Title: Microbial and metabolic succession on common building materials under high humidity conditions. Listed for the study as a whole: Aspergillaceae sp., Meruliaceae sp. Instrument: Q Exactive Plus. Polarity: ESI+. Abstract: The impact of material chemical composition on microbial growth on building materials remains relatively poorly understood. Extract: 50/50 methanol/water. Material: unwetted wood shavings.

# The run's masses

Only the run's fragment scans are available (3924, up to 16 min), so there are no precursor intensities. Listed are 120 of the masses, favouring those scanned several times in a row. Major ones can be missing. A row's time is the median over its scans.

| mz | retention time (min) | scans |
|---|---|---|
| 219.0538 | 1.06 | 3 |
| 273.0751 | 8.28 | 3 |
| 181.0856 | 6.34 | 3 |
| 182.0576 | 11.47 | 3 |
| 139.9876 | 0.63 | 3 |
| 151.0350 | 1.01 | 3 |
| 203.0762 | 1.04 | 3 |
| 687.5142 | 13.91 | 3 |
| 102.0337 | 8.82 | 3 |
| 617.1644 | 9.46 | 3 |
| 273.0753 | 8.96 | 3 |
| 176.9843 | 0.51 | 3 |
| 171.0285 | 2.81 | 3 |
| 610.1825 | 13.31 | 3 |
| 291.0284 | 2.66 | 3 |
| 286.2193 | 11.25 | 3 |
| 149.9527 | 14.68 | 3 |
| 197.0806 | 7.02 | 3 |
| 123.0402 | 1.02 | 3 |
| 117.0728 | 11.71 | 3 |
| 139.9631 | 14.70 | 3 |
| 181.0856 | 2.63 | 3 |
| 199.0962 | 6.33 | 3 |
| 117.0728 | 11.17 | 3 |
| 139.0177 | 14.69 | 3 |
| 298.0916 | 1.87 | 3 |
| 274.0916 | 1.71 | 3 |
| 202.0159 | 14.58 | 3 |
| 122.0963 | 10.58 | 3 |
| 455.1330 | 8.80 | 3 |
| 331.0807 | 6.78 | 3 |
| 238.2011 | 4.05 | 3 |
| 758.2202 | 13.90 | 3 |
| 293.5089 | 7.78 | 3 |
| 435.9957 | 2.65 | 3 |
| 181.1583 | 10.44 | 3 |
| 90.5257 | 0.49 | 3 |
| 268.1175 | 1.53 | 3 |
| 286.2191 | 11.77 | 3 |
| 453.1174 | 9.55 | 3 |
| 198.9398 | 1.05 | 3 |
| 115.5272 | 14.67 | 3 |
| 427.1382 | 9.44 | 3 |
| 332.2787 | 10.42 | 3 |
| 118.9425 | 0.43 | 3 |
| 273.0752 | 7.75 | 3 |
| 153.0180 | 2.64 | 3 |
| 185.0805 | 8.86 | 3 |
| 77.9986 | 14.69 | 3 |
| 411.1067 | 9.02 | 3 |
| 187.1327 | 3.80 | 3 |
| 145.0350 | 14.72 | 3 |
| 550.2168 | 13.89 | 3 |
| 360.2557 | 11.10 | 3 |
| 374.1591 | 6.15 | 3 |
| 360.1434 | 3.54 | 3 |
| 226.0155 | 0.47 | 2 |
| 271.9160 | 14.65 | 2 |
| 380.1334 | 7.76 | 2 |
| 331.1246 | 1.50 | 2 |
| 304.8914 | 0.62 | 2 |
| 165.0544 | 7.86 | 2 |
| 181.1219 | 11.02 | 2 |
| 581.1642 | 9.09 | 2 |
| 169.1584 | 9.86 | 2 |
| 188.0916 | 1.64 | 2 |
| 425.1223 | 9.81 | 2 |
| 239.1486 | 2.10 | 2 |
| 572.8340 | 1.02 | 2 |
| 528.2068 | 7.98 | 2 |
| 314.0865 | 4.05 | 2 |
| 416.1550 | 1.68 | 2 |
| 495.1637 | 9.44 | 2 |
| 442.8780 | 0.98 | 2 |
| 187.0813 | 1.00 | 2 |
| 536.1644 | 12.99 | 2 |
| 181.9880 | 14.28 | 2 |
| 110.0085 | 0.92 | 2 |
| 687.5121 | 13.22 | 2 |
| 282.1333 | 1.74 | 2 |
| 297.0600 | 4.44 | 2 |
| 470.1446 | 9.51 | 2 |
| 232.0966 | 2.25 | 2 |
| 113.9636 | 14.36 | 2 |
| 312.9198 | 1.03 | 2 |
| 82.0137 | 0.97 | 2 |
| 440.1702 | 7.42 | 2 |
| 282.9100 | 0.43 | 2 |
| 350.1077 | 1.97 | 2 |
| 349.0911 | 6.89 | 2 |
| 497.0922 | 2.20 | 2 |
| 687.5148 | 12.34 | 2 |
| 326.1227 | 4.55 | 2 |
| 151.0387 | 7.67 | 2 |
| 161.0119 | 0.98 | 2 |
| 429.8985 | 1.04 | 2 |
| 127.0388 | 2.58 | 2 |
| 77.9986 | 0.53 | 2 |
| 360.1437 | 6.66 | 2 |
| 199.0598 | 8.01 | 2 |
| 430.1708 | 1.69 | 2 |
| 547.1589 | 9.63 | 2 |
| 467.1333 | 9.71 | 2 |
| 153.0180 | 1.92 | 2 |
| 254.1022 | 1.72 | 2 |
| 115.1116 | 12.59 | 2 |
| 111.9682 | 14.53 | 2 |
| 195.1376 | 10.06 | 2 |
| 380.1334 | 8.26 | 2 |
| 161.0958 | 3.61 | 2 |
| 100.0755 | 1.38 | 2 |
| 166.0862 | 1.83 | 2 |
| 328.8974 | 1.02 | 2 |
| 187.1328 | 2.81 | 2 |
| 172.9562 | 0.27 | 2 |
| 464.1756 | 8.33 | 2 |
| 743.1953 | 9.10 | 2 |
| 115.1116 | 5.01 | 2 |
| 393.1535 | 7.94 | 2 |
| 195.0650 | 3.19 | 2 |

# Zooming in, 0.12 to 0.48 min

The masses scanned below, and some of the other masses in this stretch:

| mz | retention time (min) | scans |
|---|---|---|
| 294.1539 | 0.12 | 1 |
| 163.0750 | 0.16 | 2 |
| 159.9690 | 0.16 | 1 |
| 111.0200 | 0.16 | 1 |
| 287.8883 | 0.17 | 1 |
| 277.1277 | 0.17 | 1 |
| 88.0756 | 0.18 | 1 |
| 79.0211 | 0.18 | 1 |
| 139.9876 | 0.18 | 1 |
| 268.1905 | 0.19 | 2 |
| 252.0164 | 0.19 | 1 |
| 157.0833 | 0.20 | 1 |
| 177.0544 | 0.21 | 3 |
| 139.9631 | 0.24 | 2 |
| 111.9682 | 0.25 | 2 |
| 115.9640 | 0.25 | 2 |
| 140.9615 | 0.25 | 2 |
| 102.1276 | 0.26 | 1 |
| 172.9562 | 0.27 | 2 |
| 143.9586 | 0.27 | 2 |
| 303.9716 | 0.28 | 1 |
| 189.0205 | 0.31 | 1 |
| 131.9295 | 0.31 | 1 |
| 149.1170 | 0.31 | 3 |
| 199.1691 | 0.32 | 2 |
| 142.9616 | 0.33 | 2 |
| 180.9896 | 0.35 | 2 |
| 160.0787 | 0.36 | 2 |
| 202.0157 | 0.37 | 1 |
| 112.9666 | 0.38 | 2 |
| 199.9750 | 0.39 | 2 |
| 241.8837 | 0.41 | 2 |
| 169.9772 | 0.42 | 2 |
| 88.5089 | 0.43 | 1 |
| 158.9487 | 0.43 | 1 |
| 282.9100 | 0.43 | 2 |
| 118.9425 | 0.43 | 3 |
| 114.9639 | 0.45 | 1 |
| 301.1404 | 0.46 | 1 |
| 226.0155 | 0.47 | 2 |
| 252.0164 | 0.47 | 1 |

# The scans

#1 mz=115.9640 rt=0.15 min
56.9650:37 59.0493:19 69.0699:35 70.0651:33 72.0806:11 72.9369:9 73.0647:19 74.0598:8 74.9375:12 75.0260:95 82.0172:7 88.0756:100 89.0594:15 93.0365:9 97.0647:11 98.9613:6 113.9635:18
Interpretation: No confident match or formula.

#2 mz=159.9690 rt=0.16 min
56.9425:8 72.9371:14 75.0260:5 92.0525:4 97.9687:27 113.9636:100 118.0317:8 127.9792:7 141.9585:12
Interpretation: Reads as inorganic or metal-containing ion.

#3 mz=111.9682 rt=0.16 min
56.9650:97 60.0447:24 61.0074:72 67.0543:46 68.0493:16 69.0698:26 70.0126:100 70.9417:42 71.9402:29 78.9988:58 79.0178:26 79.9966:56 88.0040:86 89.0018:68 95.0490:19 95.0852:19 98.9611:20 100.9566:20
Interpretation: Unknown.

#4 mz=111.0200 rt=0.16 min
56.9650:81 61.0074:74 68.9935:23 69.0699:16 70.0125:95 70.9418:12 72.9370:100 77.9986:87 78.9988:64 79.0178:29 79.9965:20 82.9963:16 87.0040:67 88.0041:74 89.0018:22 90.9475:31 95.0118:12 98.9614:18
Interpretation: No confident match or formula.

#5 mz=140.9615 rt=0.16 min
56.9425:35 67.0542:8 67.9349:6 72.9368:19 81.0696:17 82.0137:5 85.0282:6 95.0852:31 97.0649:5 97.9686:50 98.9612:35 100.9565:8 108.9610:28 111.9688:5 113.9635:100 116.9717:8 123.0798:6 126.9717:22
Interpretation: Reads as inorganic or metal-containing ion.

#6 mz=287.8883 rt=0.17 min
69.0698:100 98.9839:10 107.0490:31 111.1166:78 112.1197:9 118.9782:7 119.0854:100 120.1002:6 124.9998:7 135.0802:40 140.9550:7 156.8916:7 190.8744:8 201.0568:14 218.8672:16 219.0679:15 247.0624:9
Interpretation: By mass alone: 69.0698 C5H9+.

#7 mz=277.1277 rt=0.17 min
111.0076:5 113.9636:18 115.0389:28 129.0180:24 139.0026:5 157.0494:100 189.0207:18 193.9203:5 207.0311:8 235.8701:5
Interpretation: [M+H]+ of C12H20O7; a weak lead is Triethyl citrate, CCOC(=O)CC(O)(CC(=O)OCC)C(=O)OCC or something close to it.
Structure candidates for C12H20O7 [M+H]+, most likely first:
- Triethyl citrate, CCOC(=O)CC(O)(CC(=O)OCC)C(=O)OCC (0.36)
- triethyl 1-hydroxypropane-1,2,3-tricarboxylate, CCOC(=O)CC(C(=O)OCC)C(O)C(=O)OCC (0.03)
- 2,5-diethoxy-3-ethoxycarbonyl-5-oxopentanoic acid, CCOC(=O)CC(C(=O)OCC)C(OCC)C(=O)O (0.03)
- something else (0.58)
Annotated peaks:
- 111.0076: C5H3O3+
- 115.0389: C5H7O3+
- 129.0180: C5H5O4+
- 157.0494: C7H9O4+

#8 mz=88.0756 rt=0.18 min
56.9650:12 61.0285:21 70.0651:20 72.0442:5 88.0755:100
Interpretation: C4H10NO+; most likely C4H9NO as [M+H]+. No structure assigned.

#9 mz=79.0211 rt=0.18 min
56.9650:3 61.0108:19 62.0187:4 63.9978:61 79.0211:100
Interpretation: Dimethyl sulfoxide, C[S+](C)[O-]; C2H6OS, [M+H]+. No standard was run.
Structure candidates for C2H6OS [M+H]+, most likely first:
- Dimethyl sulfoxide, C[S+](C)[O-] (0.90)
- something else (0.10)
Annotated peaks:
- 61.0108: C2H5S+ (loss of H2O)
- 79.0211: C2H7OS+ (precursor)

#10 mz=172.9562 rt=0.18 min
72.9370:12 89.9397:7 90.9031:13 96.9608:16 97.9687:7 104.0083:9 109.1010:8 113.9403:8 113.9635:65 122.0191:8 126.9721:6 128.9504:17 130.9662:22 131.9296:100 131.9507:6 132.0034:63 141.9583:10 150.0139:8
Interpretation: Reads as inorganic or metal-containing ion.

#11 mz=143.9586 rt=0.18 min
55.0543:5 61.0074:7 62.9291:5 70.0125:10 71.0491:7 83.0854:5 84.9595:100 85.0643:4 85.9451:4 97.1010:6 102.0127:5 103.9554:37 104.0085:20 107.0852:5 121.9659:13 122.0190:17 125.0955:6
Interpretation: No confident match or formula.

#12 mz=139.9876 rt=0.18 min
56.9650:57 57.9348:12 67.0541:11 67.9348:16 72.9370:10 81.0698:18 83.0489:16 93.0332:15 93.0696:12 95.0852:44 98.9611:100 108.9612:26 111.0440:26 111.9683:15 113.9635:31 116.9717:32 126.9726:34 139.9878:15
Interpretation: Reads as inorganic or metal-containing ion. This scan alone may not settle the call.

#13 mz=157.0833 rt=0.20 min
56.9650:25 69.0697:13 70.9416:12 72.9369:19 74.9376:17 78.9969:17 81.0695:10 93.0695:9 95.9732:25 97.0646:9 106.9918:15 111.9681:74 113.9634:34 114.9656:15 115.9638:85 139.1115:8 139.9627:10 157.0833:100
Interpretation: The ion is C6H14NaO3+. Another ion of the same compound would help confirm this. Some main peaks are unassigned, so the spectrum may be mixed.

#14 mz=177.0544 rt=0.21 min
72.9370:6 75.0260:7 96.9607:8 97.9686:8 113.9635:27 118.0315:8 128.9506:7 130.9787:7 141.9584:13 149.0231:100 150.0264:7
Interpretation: Tentatively Monoethyl phthalate, CCOC(=O)c1ccccc1C(=O)O (C10H10O4, [M+H-H2O]+).
Structure candidates for C10H10O4 [M+H-H2O]+, most likely first:
- Monoethyl phthalate, CCOC(=O)c1ccccc1C(=O)O (0.50)
- something else (0.50)
Annotated peaks:
- 149.0231: C8H5O3+ (loss of C2H4)

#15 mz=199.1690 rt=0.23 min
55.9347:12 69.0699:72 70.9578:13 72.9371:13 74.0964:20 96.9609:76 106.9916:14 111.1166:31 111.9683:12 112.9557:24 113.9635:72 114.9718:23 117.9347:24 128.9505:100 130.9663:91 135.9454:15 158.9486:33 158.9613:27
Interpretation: C12H23O2+; most likely C12H22O2 as [M+H]+. No structure assigned. Some main peaks are unassigned, so the spectrum may be mixed.

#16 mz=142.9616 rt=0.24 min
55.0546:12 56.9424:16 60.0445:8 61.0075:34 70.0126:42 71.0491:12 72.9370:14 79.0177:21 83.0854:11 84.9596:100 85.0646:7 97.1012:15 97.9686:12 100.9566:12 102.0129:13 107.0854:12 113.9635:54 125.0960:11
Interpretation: No annotation.

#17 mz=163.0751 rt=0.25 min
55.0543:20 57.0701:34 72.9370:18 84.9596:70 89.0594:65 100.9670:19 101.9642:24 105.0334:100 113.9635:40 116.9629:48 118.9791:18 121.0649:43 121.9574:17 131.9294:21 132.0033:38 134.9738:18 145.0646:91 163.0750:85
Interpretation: C10H11O2+; most likely C10H10O2 as [M+H]+. No structure assigned.

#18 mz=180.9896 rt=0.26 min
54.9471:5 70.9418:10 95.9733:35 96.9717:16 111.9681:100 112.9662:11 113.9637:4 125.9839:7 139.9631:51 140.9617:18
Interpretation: Reads as inorganic or metal-containing ion.

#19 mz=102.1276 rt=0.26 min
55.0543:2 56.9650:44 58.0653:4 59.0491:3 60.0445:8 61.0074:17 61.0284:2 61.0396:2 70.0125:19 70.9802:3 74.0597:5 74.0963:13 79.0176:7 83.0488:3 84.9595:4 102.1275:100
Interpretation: The ion is C6H16N+.

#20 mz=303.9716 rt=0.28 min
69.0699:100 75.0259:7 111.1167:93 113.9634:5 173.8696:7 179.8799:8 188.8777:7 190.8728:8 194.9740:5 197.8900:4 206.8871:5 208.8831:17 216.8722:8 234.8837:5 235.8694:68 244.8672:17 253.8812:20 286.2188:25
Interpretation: Reads as inorganic or metal-containing ion.

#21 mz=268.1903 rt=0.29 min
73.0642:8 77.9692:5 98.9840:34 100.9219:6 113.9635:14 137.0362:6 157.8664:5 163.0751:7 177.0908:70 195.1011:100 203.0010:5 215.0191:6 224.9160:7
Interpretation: The ion is C15H26NO3+. Some main peaks are unassigned, so the spectrum may be mixed.

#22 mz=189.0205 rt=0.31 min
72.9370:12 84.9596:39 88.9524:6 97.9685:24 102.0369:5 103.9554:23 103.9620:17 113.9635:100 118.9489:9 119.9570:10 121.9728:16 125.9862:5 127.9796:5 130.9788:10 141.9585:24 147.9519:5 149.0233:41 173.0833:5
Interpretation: Reads as inorganic or metal-containing ion.

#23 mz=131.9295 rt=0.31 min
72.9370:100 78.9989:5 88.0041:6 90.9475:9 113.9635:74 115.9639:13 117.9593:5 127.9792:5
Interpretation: Reads as inorganic or metal-containing ion.

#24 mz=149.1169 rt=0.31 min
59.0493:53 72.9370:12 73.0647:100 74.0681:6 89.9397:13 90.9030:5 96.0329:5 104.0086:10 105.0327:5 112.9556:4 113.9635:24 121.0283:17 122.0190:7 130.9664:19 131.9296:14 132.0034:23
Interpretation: C7H17O3+; most likely C7H16O3 as [M+H]+. No structure assigned.
Annotated peaks:
- 59.0493: C3H7O+ (loss of C4H10O2)
- 73.0647: C4H9O+ (loss of C3H8O2)

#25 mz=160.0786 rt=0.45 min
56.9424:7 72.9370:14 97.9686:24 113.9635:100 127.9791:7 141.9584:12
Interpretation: Reads as inorganic or metal-containing ion.

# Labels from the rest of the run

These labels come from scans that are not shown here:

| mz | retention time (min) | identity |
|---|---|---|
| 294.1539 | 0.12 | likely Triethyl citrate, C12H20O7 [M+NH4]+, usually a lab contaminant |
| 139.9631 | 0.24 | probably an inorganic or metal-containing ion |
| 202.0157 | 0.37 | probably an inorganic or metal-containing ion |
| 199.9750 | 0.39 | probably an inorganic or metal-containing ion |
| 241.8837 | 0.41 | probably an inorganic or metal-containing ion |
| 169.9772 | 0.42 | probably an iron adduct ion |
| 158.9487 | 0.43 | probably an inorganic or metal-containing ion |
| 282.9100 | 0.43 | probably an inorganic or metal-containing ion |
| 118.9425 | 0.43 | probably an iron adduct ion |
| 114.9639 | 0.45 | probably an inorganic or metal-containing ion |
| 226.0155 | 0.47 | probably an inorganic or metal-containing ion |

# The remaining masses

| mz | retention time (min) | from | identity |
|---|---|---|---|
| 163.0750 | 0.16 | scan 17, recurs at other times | probably C10H10O2 [M+H]+ (perhaps background, or a peak's tail) |
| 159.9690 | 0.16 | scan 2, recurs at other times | probably an inorganic or metal-containing ion (perhaps background, or a peak's tail) |
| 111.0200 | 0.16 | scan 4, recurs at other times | not assigned (perhaps background, or a peak's tail) |
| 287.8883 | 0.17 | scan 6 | not assigned |
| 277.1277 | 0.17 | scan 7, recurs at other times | tentatively Triethyl citrate or an isomer, C12H20O7 [M+H]+, usually a lab contaminant (perhaps background, or a peak's tail) |
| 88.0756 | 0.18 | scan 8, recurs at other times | probably C4H9NO [M+H]+ (perhaps background, or a peak's tail) |
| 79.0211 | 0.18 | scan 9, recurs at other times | Dimethyl sulfoxide, C2H6OS [M+H]+, usually a lab contaminant (perhaps background, or a peak's tail) |
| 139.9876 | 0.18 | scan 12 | probably an inorganic or metal-containing ion |
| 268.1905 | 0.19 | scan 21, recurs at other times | probably C15H26NO3+ (the spectrum may be mixed) (perhaps background, or a peak's tail) |
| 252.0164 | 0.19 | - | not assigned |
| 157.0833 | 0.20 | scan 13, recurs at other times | probably C6H14NaO3+ (the spectrum may be mixed) (perhaps background, or a peak's tail) |
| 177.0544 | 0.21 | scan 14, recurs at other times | tentatively Monoethyl phthalate, C10H10O4 [M+H-H2O]+, usually a lab contaminant (perhaps background, or a peak's tail) |
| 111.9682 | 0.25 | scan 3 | not assigned |
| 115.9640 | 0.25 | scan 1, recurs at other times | not assigned (perhaps background, or a peak's tail) |
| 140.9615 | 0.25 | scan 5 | probably an inorganic or metal-containing ion |
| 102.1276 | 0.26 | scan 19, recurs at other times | probably C6H16N+ (perhaps background, or a peak's tail) |
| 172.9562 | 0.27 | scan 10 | probably an inorganic or metal-containing ion |
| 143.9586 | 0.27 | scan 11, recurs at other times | not assigned (perhaps background, or a peak's tail) |
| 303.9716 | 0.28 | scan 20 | probably an inorganic or metal-containing ion |
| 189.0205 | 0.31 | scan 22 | probably an inorganic or metal-containing ion |
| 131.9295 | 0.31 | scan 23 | probably an inorganic or metal-containing ion |
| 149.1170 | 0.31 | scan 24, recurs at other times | probably C7H16O3 [M+H]+ (perhaps background, or a peak's tail) |
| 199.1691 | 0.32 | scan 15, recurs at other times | probably C12H22O2 [M+H]+ (the spectrum may be mixed) (perhaps background, or a peak's tail) |
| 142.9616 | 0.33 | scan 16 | not assigned |
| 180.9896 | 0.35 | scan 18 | probably an inorganic or metal-containing ion |
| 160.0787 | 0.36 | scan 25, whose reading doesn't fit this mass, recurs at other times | not assigned (perhaps background, or a peak's tail) |
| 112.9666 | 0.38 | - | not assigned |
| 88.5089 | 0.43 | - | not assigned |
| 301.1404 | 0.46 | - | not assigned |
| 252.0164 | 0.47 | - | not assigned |